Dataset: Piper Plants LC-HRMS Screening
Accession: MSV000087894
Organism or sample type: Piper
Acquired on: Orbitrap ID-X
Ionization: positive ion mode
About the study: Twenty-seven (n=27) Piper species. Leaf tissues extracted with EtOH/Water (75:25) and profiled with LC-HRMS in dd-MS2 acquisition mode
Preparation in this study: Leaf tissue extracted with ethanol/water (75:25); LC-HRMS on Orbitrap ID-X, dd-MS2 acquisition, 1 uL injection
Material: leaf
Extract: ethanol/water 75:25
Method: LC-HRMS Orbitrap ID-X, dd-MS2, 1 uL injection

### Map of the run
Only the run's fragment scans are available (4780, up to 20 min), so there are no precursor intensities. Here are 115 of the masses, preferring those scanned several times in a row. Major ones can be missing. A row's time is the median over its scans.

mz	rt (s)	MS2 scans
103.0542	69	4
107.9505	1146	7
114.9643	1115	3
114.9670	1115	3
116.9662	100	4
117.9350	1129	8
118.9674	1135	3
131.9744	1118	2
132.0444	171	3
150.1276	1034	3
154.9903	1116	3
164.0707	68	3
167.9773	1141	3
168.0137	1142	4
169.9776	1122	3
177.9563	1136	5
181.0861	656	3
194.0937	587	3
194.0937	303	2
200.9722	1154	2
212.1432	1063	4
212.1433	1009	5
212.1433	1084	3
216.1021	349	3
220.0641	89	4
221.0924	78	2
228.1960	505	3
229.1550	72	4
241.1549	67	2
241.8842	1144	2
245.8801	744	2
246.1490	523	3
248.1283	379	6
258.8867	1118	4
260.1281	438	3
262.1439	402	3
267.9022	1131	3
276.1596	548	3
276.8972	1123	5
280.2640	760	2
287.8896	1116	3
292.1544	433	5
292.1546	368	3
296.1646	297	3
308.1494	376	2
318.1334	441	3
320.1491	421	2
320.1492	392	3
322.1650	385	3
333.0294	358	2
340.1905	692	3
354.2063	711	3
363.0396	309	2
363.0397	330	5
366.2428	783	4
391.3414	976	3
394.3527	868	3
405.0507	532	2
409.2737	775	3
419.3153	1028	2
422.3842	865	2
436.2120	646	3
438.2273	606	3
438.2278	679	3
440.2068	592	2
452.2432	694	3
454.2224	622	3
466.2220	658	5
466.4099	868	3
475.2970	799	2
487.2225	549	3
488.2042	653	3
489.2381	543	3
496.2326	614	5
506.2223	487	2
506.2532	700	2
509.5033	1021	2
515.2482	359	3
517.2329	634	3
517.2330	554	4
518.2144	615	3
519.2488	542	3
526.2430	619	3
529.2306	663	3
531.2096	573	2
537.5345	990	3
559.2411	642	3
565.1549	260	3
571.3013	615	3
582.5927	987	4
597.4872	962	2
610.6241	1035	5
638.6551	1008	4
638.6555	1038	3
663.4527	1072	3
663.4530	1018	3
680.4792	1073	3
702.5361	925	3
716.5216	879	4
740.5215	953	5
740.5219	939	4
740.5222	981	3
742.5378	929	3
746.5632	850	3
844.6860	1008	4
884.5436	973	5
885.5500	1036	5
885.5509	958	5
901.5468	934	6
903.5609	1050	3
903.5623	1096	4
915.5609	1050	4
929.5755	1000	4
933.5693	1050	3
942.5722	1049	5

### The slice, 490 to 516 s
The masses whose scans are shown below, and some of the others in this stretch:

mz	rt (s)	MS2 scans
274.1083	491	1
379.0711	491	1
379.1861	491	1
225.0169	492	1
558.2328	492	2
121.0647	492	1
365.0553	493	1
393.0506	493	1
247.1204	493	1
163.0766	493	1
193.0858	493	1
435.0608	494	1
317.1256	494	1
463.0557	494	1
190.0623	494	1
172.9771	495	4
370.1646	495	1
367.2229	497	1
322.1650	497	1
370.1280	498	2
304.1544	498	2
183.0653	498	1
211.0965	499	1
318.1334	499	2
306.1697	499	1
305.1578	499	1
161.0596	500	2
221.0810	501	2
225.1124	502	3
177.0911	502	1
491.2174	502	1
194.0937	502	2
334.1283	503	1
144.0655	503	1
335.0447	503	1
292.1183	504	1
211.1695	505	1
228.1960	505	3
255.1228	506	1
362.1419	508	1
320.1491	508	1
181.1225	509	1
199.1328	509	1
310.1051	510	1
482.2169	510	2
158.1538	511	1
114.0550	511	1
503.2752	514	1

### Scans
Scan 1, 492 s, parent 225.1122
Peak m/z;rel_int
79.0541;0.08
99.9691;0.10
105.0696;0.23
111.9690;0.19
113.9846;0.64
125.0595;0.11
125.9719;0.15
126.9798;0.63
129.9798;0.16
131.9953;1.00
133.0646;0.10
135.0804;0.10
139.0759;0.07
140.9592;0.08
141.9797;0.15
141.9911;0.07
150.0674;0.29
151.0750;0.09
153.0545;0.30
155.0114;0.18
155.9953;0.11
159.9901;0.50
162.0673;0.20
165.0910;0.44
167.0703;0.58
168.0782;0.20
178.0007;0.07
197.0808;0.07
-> Tentative composition C12H17O4+. Much of the strong signal is not assigned to this ion.

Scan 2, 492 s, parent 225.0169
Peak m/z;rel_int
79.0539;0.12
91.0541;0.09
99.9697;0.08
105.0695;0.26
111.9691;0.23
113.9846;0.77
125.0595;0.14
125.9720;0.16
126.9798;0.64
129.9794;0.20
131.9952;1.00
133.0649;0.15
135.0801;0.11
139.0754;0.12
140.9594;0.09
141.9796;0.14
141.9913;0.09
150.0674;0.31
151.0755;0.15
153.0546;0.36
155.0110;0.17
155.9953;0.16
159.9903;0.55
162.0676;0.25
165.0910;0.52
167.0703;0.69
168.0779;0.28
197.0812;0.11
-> Formula: undetermined. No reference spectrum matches.

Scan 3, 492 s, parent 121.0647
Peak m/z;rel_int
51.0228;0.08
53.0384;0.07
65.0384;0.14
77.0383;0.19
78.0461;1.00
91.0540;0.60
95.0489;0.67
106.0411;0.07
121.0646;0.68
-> Composition C8H9O+; not identified further. Possibly formed in the source.
Fragment ions: 51.0228 C4H3+; 53.0384 C4H5+; 65.0384 C5H5+; 77.0383 C6H5+; 78.0461 C6H6+•; 91.0540 C7H7+; 95.0489 C6H7O+; 121.0646 precursor

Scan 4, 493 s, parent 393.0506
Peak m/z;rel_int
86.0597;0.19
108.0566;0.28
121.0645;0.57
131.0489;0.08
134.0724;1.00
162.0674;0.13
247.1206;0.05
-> By mass alone: 121.0645 C8H9O+, 86.0597 C4H8NO+. Formula: undetermined. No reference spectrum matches.

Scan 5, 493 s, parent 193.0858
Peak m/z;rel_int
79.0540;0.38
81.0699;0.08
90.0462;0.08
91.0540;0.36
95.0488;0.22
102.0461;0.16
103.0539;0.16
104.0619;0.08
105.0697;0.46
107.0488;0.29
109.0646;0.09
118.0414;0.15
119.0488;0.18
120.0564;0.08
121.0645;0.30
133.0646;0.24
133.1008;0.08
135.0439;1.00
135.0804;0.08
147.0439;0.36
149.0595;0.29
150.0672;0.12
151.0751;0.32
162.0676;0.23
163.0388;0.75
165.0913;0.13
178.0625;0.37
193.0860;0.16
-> Composition C11H13O3+; not identified further.
Fragment ions: 79.0540 C6H7+; 81.0699 C6H9+; 91.0540 C7H7+; 95.0488 C6H7O+; 102.0461 C8H6+•; 103.0539 C8H7+; 105.0697 C8H9+; 107.0488 C7H7O+; 109.0646 C7H9O+; 118.0414 C8H6O+•; 119.0488 C8H7O+; 121.0645 C8H9O+; 133.0646 C9H9O+; 135.0439 C8H7O2+; 135.0804 C9H11O+; 147.0439 C9H7O2+; 149.0595 C9H9O2+; 150.0672 C9H10O2+•; 151.0751 C9H11O2+; 162.0676 C10H10O2+•; 163.0388 C9H7O3+; 165.0913 C10H13O2+; 178.0625 C10H10O3+•; 193.0860 precursor

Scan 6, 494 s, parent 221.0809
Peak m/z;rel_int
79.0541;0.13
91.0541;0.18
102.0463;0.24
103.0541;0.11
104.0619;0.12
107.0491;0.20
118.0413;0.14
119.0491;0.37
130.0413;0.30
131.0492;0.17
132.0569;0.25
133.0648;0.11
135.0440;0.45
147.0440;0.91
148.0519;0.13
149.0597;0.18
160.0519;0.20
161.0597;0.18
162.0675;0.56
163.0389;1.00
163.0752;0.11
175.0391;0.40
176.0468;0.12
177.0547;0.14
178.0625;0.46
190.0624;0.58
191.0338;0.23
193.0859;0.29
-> Composition C12H13O4+; not identified further. Likely class: Cinnamic acids and derivatives. Possibly formed in the source.
Fragment ions: 79.0541 C6H7+; 91.0541 C7H7+; 102.0463 C8H6+•; 103.0541 C8H7+; 104.0619 C8H8+•; 107.0491 C7H7O+; 118.0413 C8H6O+•; 119.0491 C8H7O+; 130.0413 C9H6O+•; 131.0492 C9H7O+; 132.0569 C9H8O+•; 133.0648 C9H9O+; 135.0440 C8H7O2+; 147.0440 C9H7O2+; 148.0519 C9H8O2+•; 149.0597 C9H9O2+; 160.0519 C10H8O2+•; 161.0597 C10H9O2+; 162.0675 C10H10O2+•; 163.0389 C9H7O3+; 163.0752 C10H11O2+; 175.0391 C10H7O3+; 176.0468 C10H8O3+•; 177.0547 C10H9O3+; 178.0625 C10H10O3+•; 190.0624 C11H10O3+•; 191.0338 C10H7O4+; 193.0859 C11H13O3+

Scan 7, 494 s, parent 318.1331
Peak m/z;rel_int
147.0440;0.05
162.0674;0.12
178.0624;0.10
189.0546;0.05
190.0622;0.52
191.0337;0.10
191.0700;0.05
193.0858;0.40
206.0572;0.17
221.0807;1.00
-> [M+H]+, C17H19NO5, COc1cc(C=CC(=O)N2CCC=CC2=O)cc(OC)c1OC, Piperlongumine [level 2]. (Phenylpropanoids and polyketides / Cinnamic acids and derivatives).
Fragment ions: 147.0440 C9H7O2+ coumaroyl acylium; 162.0674 C10H10O2+•; 189.0546 C11H9O3+; 190.0622 C11H10O3+•; 191.0337 C10H7O4+; 191.0700 C11H11O3+; 193.0858 C11H13O3+ (piece *C=Cc1cc(OC)c(OC)c(OC)c1); 206.0572 C11H10O4+•; 221.0807 C12H13O4+ (piece *C(=O)C=Cc1cc(OC)c(OC)c(OC)c1)

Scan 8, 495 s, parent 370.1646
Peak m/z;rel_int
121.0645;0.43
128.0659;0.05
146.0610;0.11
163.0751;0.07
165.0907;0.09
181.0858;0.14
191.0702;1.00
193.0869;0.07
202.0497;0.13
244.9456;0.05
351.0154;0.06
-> Tentative composition C21H24NO5+.
Fragment ions: 121.0645 C8H9O+; 163.0751 C10H11O2+; 165.0907 C10H13O2+; 181.0858 C10H13O3+; 191.0702 C11H11O3+; 202.0497 C11H8NO3+

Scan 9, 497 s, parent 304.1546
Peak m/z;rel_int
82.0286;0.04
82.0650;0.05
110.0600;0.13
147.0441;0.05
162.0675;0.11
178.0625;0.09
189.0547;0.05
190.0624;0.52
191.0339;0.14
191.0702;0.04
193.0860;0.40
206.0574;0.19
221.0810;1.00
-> Level 3: related to the [M+H]+ ion of Cinoctramide, COc1cc(C=CC(=O)N2CCCCCCC2)cc(OC)c1OC, with -C2H6 (-30.0470 Da). 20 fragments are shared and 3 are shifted. That gives C17H21NO4 ([M+H]+).
Fragment ions: 82.0650 C5H8N+; 110.0600 C6H8NO+; 147.0441 C9H7O2+; 162.0675 C10H10O2+•; 189.0547 C11H9O3+; 190.0624 C11H10O3+•; 191.0339 C10H7O4+; 191.0702 C11H11O3+; 193.0860 C11H13O3+; 206.0574 C11H10O4+•; 221.0810 C12H13O4+

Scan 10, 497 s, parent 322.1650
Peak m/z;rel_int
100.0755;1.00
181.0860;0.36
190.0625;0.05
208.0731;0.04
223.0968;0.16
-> Composition C17H24NO5+; not identified further.
Fragment ions: 100.0755 C5H10NO+; 181.0860 C10H13O3+; 223.0968 C12H15O4+

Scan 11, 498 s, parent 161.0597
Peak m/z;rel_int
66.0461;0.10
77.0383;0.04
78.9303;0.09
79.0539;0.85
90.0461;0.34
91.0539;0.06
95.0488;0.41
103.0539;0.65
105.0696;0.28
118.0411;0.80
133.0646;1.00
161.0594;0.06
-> Composition C10H9O2+; not identified further. Likely class: Cinnamic acids and derivatives. Possibly formed in the source.
Fragment ions: 77.0383 C6H5+; 79.0539 C6H7+; 90.0461 C7H6+•; 91.0539 C7H7+; 95.0488 C6H7O+; 103.0539 C8H7+; 105.0696 C8H9+; 118.0411 C8H6O+•; 133.0646 C9H9O+; 161.0594 precursor

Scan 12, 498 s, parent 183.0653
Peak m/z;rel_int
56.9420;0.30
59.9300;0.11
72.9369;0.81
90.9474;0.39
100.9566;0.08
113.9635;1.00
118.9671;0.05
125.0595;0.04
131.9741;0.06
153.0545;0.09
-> Composition C9H11O4+; not identified further. Much of the strong signal is not assigned to this ion.

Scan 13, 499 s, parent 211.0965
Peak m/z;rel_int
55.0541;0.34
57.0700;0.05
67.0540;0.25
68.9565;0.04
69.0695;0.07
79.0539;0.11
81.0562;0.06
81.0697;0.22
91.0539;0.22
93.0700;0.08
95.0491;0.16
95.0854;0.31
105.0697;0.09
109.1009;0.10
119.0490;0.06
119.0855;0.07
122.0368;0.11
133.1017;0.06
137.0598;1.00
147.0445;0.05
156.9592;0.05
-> Likely formula C11H14O4 ([M+H]+, ion C11H15O4+). Likely class: Phenols.
Fragment ions: 55.0541 C4H7+; 57.0700 C4H9+; 67.0540 C5H7+; 69.0695 C5H9+; 79.0539 C6H7+; 81.0697 C6H9+; 91.0539 C7H7+; 93.0700 C7H9+; 95.0491 C6H7O+; 95.0854 C7H11+; 105.0697 C8H9+; 109.1009 C8H13+; 119.0490 C8H7O+; 119.0855 C9H11+; 122.0368 C7H6O2+•; 133.1017 C10H13+; 137.0598 C8H9O2+; 147.0445 C9H7O2+
Ranked candidates for C11H14O4 [M+H]+: 6% COC(=O)CCc1ccc(O)c(OC)c1; 5% ethyl 2-(4-hydroxy-3-methoxyphenyl)acetate, CCOC(=O)Cc1ccc(O)c(OC)c1; 89% other

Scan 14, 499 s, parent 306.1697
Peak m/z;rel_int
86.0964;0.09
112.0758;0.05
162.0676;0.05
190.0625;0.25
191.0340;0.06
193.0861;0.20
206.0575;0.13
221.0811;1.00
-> Composition C17H24NO4+; not identified further. Likely class: Cinnamic acids and derivatives.
Fragment ions: 86.0964 C5H12N+; 112.0758 C6H10NO+; 190.0625 C11H10O3+•; 191.0340 C10H7O4+; 193.0861 C11H13O3+; 206.0575 C11H10O4+•; 221.0811 C12H13O4+

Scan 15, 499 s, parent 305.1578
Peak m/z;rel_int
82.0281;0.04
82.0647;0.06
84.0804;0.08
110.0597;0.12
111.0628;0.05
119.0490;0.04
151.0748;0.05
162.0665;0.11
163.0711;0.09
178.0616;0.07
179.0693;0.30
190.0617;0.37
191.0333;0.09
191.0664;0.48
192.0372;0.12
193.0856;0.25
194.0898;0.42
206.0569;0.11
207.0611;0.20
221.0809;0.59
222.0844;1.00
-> Composition C17H22NO4+; not identified further. The selected precursor is its M+1 isotope peak.

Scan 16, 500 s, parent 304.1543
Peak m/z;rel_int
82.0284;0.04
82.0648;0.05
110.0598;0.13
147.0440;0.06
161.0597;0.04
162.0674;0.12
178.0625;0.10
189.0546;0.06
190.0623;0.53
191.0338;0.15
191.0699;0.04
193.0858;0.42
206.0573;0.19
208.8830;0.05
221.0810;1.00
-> Level 3: related to the [M+H]+ ion of Cinoctramide, COc1cc(C=CC(=O)N2CCCCCCC2)cc(OC)c1OC, with -C2H6 (-30.0470 Da). (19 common, 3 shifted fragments) Formula C17H21NO4, [M+H]+. The formula is firmer than the structure.
Fragment ions: 82.0648 C5H8N+; 110.0598 C6H8NO+; 147.0440 C9H7O2+; 161.0597 C10H9O2+; 162.0674 C10H10O2+•; 189.0546 C11H9O3+; 190.0623 C11H10O3+•; 191.0338 C10H7O4+; 191.0699 C11H11O3+; 193.0858 C11H13O3+; 206.0573 C11H10O4+•; 221.0810 C12H13O4+

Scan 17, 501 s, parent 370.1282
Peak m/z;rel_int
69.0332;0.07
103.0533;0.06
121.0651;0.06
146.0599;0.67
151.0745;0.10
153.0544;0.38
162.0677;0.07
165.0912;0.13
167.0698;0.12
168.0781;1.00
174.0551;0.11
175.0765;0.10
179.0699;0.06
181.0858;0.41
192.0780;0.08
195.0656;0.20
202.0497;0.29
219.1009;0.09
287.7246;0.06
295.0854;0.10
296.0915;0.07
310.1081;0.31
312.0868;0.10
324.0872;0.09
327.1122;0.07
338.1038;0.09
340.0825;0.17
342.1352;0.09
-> Tentative composition C20H20NO6+.
Fragment ions: 69.0332 C4H5O+; 103.0533 C8H7+; 121.0651 C8H9O+; 146.0599 C9H8NO+; 151.0745 C9H11O2+; 153.0544 C8H9O3+; 165.0912 C10H13O2+; 167.0698 C9H11O3+; 168.0781 C9H12O3+•; 174.0551 C10H8NO2+; 179.0699 C10H11O3+; 181.0858 C10H13O3+; 195.0656 C10H11O4+; 202.0497 C11H8NO3+; 219.1009 C13H15O3+; 296.0915 C17H14NO4+; 312.0868 C17H14NO5+; 324.0872 C18H14NO5+

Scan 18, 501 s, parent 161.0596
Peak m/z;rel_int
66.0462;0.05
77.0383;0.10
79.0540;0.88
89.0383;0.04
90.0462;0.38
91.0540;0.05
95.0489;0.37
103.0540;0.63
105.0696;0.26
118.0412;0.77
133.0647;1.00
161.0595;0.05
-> Composition C10H9O2+; not identified further. Possibly formed in the source.
Fragment ions: 77.0383 C6H5+; 79.0540 C6H7+; 89.0383 C7H5+; 90.0462 C7H6+•; 91.0540 C7H7+; 95.0489 C6H7O+; 103.0540 C8H7+; 105.0696 C8H9+; 118.0412 C8H6O+•; 133.0647 C9H9O+; 161.0595 precursor

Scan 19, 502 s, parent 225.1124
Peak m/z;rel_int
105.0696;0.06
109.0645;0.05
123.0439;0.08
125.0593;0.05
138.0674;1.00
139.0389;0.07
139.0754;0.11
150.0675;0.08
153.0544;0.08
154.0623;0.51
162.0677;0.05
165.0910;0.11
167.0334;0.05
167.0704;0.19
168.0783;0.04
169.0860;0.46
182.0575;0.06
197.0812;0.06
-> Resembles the [M+H]+ spectrum of 2,3,4-Trimethoxybenzaldehyde (COc1ccc(C=O)c(OC)c1OC, m/z 197.0808); the precursor differs by +C2H4. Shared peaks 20, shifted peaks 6. Ion C12H17O4+, neutral C12H16O4. The link is tentative.
Fragment ions: 109.0645 C7H9O+; 123.0439 C7H7O2+; 125.0593 C7H9O2+; 138.0674 C8H10O2+•; 139.0389 C7H7O3+; 139.0754 C8H11O2+; 153.0544 C8H9O3+; 154.0623 C8H10O3+•; 165.0910 C10H13O2+; 167.0334 C8H7O4+; 167.0704 C9H11O3+; 169.0860 C9H13O3+; 197.0812 C10H13O4+

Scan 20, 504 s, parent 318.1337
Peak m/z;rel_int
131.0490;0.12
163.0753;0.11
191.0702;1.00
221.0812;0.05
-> Composition C17H20NO5+; not identified further.
Fragment ions: 131.0490 C9H7O+; 163.0753 C10H11O2+; 191.0702 C11H11O3+; 221.0812 C12H13O4+

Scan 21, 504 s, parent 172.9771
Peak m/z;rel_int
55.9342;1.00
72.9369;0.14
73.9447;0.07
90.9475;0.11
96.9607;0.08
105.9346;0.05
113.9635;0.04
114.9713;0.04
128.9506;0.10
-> Likely inorganic or metal-containing ion.

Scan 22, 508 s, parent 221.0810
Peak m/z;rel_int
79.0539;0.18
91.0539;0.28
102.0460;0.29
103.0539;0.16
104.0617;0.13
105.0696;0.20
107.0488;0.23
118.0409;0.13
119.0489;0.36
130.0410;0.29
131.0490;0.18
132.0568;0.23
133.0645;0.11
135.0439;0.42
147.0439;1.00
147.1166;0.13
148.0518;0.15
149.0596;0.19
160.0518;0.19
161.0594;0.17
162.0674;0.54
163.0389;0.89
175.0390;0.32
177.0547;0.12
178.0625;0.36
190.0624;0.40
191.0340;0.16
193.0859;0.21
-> Composition C12H13O4+; not identified further. Likely class: Cinnamic acids and derivatives.
Fragment ions: 79.0539 C6H7+; 91.0539 C7H7+; 102.0460 C8H6+•; 103.0539 C8H7+; 104.0617 C8H8+•; 105.0696 C8H9+; 107.0488 C7H7O+; 118.0409 C8H6O+•; 119.0489 C8H7O+; 130.0410 C9H6O+•; 131.0490 C9H7O+; 132.0568 C9H8O+•; 133.0645 C9H9O+; 135.0439 C8H7O2+; 147.0439 C9H7O2+; 148.0518 C9H8O2+•; 149.0596 C9H9O2+; 160.0518 C10H8O2+•; 161.0594 C10H9O2+; 162.0674 C10H10O2+•; 163.0389 C9H7O3+; 175.0390 C10H7O3+; 177.0547 C10H9O3+; 178.0625 C10H10O3+•; 190.0624 C11H10O3+•; 191.0340 C10H7O4+; 193.0859 C11H13O3+

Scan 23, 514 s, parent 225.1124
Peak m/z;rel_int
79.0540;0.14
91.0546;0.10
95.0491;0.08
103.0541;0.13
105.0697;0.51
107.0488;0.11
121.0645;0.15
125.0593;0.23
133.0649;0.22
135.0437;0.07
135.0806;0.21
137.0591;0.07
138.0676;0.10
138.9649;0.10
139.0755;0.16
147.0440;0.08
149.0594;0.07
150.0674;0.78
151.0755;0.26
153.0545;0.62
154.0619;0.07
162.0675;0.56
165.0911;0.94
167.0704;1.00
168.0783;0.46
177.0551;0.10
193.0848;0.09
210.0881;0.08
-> Composition C12H17O4+; not identified further. Likely class: Benzene and substituted derivatives.
Fragment ions: 79.0540 C6H7+; 91.0546 C7H7+; 95.0491 C6H7O+; 103.0541 C8H7+; 105.0697 C8H9+; 107.0488 C7H7O+; 121.0645 C8H9O+; 125.0593 C7H9O2+; 133.0649 C9H9O+; 135.0437 C8H7O2+; 135.0806 C9H11O+; 137.0591 C8H9O2+; 139.0755 C8H11O2+; 147.0440 C9H7O2+; 149.0594 C9H9O2+; 150.0674 C9H10O2+•; 151.0755 C9H11O2+; 153.0545 C8H9O3+; 162.0675 C10H10O2+•; 165.0911 C10H13O2+; 167.0704 C9H11O3+; 168.0783 C9H12O3+•; 177.0551 C10H9O3+; 193.0848 C11H13O3+

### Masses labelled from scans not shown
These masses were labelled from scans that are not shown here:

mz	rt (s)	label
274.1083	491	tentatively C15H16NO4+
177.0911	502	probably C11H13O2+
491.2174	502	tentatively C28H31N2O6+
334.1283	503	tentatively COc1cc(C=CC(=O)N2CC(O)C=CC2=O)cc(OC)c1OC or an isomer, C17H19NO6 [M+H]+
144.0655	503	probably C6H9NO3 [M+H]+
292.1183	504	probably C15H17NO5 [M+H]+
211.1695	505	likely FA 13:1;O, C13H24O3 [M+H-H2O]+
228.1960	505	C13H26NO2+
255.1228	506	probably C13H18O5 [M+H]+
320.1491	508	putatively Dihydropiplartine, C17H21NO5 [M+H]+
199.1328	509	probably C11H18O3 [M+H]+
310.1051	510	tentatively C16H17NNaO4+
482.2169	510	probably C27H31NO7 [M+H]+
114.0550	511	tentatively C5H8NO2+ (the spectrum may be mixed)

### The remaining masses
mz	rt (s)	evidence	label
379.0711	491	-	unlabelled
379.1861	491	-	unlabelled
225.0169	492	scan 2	unlabelled
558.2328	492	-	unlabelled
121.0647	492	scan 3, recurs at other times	C8H9O+ (perhaps background, or a peak's tail)
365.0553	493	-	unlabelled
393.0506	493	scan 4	unlabelled
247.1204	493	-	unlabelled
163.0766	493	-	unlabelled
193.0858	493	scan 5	C11H13O3+
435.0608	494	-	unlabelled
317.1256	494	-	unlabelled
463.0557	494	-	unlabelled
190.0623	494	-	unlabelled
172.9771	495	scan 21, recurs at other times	probably an inorganic or metal-containing ion (perhaps background, or a peak's tail)
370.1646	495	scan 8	tentatively C21H24NO5+
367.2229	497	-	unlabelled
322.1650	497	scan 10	C17H24NO5+
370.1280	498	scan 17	tentatively C20H20NO6+
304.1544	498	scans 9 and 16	probably C17H21NO4 [M+H]+
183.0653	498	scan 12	probably C9H11O4+ (the spectrum may be mixed)
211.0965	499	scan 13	probably C11H14O4 [M+H]+
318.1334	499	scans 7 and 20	putatively Piperlongumine, C17H19NO5 [M+H]+
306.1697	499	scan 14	C17H24NO4+
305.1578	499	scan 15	perhaps an isotope peak of C17H22NO4+
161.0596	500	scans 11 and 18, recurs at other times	C10H9O2+ (perhaps background, or a peak's tail)
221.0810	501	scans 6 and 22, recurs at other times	C12H13O4+ (perhaps background, or a peak's tail)
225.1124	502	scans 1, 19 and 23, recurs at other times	probably C12H16O4 [M+H]+ (perhaps background, or a peak's tail)
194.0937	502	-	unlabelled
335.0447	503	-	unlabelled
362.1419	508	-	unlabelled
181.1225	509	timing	probably [M+H-H2O]+ of the molecule that gives 199.1328 (C11H18O3)
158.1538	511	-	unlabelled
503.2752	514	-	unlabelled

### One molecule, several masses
- At 509 s, 2 masses probably come from one molecule, C11H18O3: 199.1328 [M+H]+ and 181.1225 [M+H-H2O]+.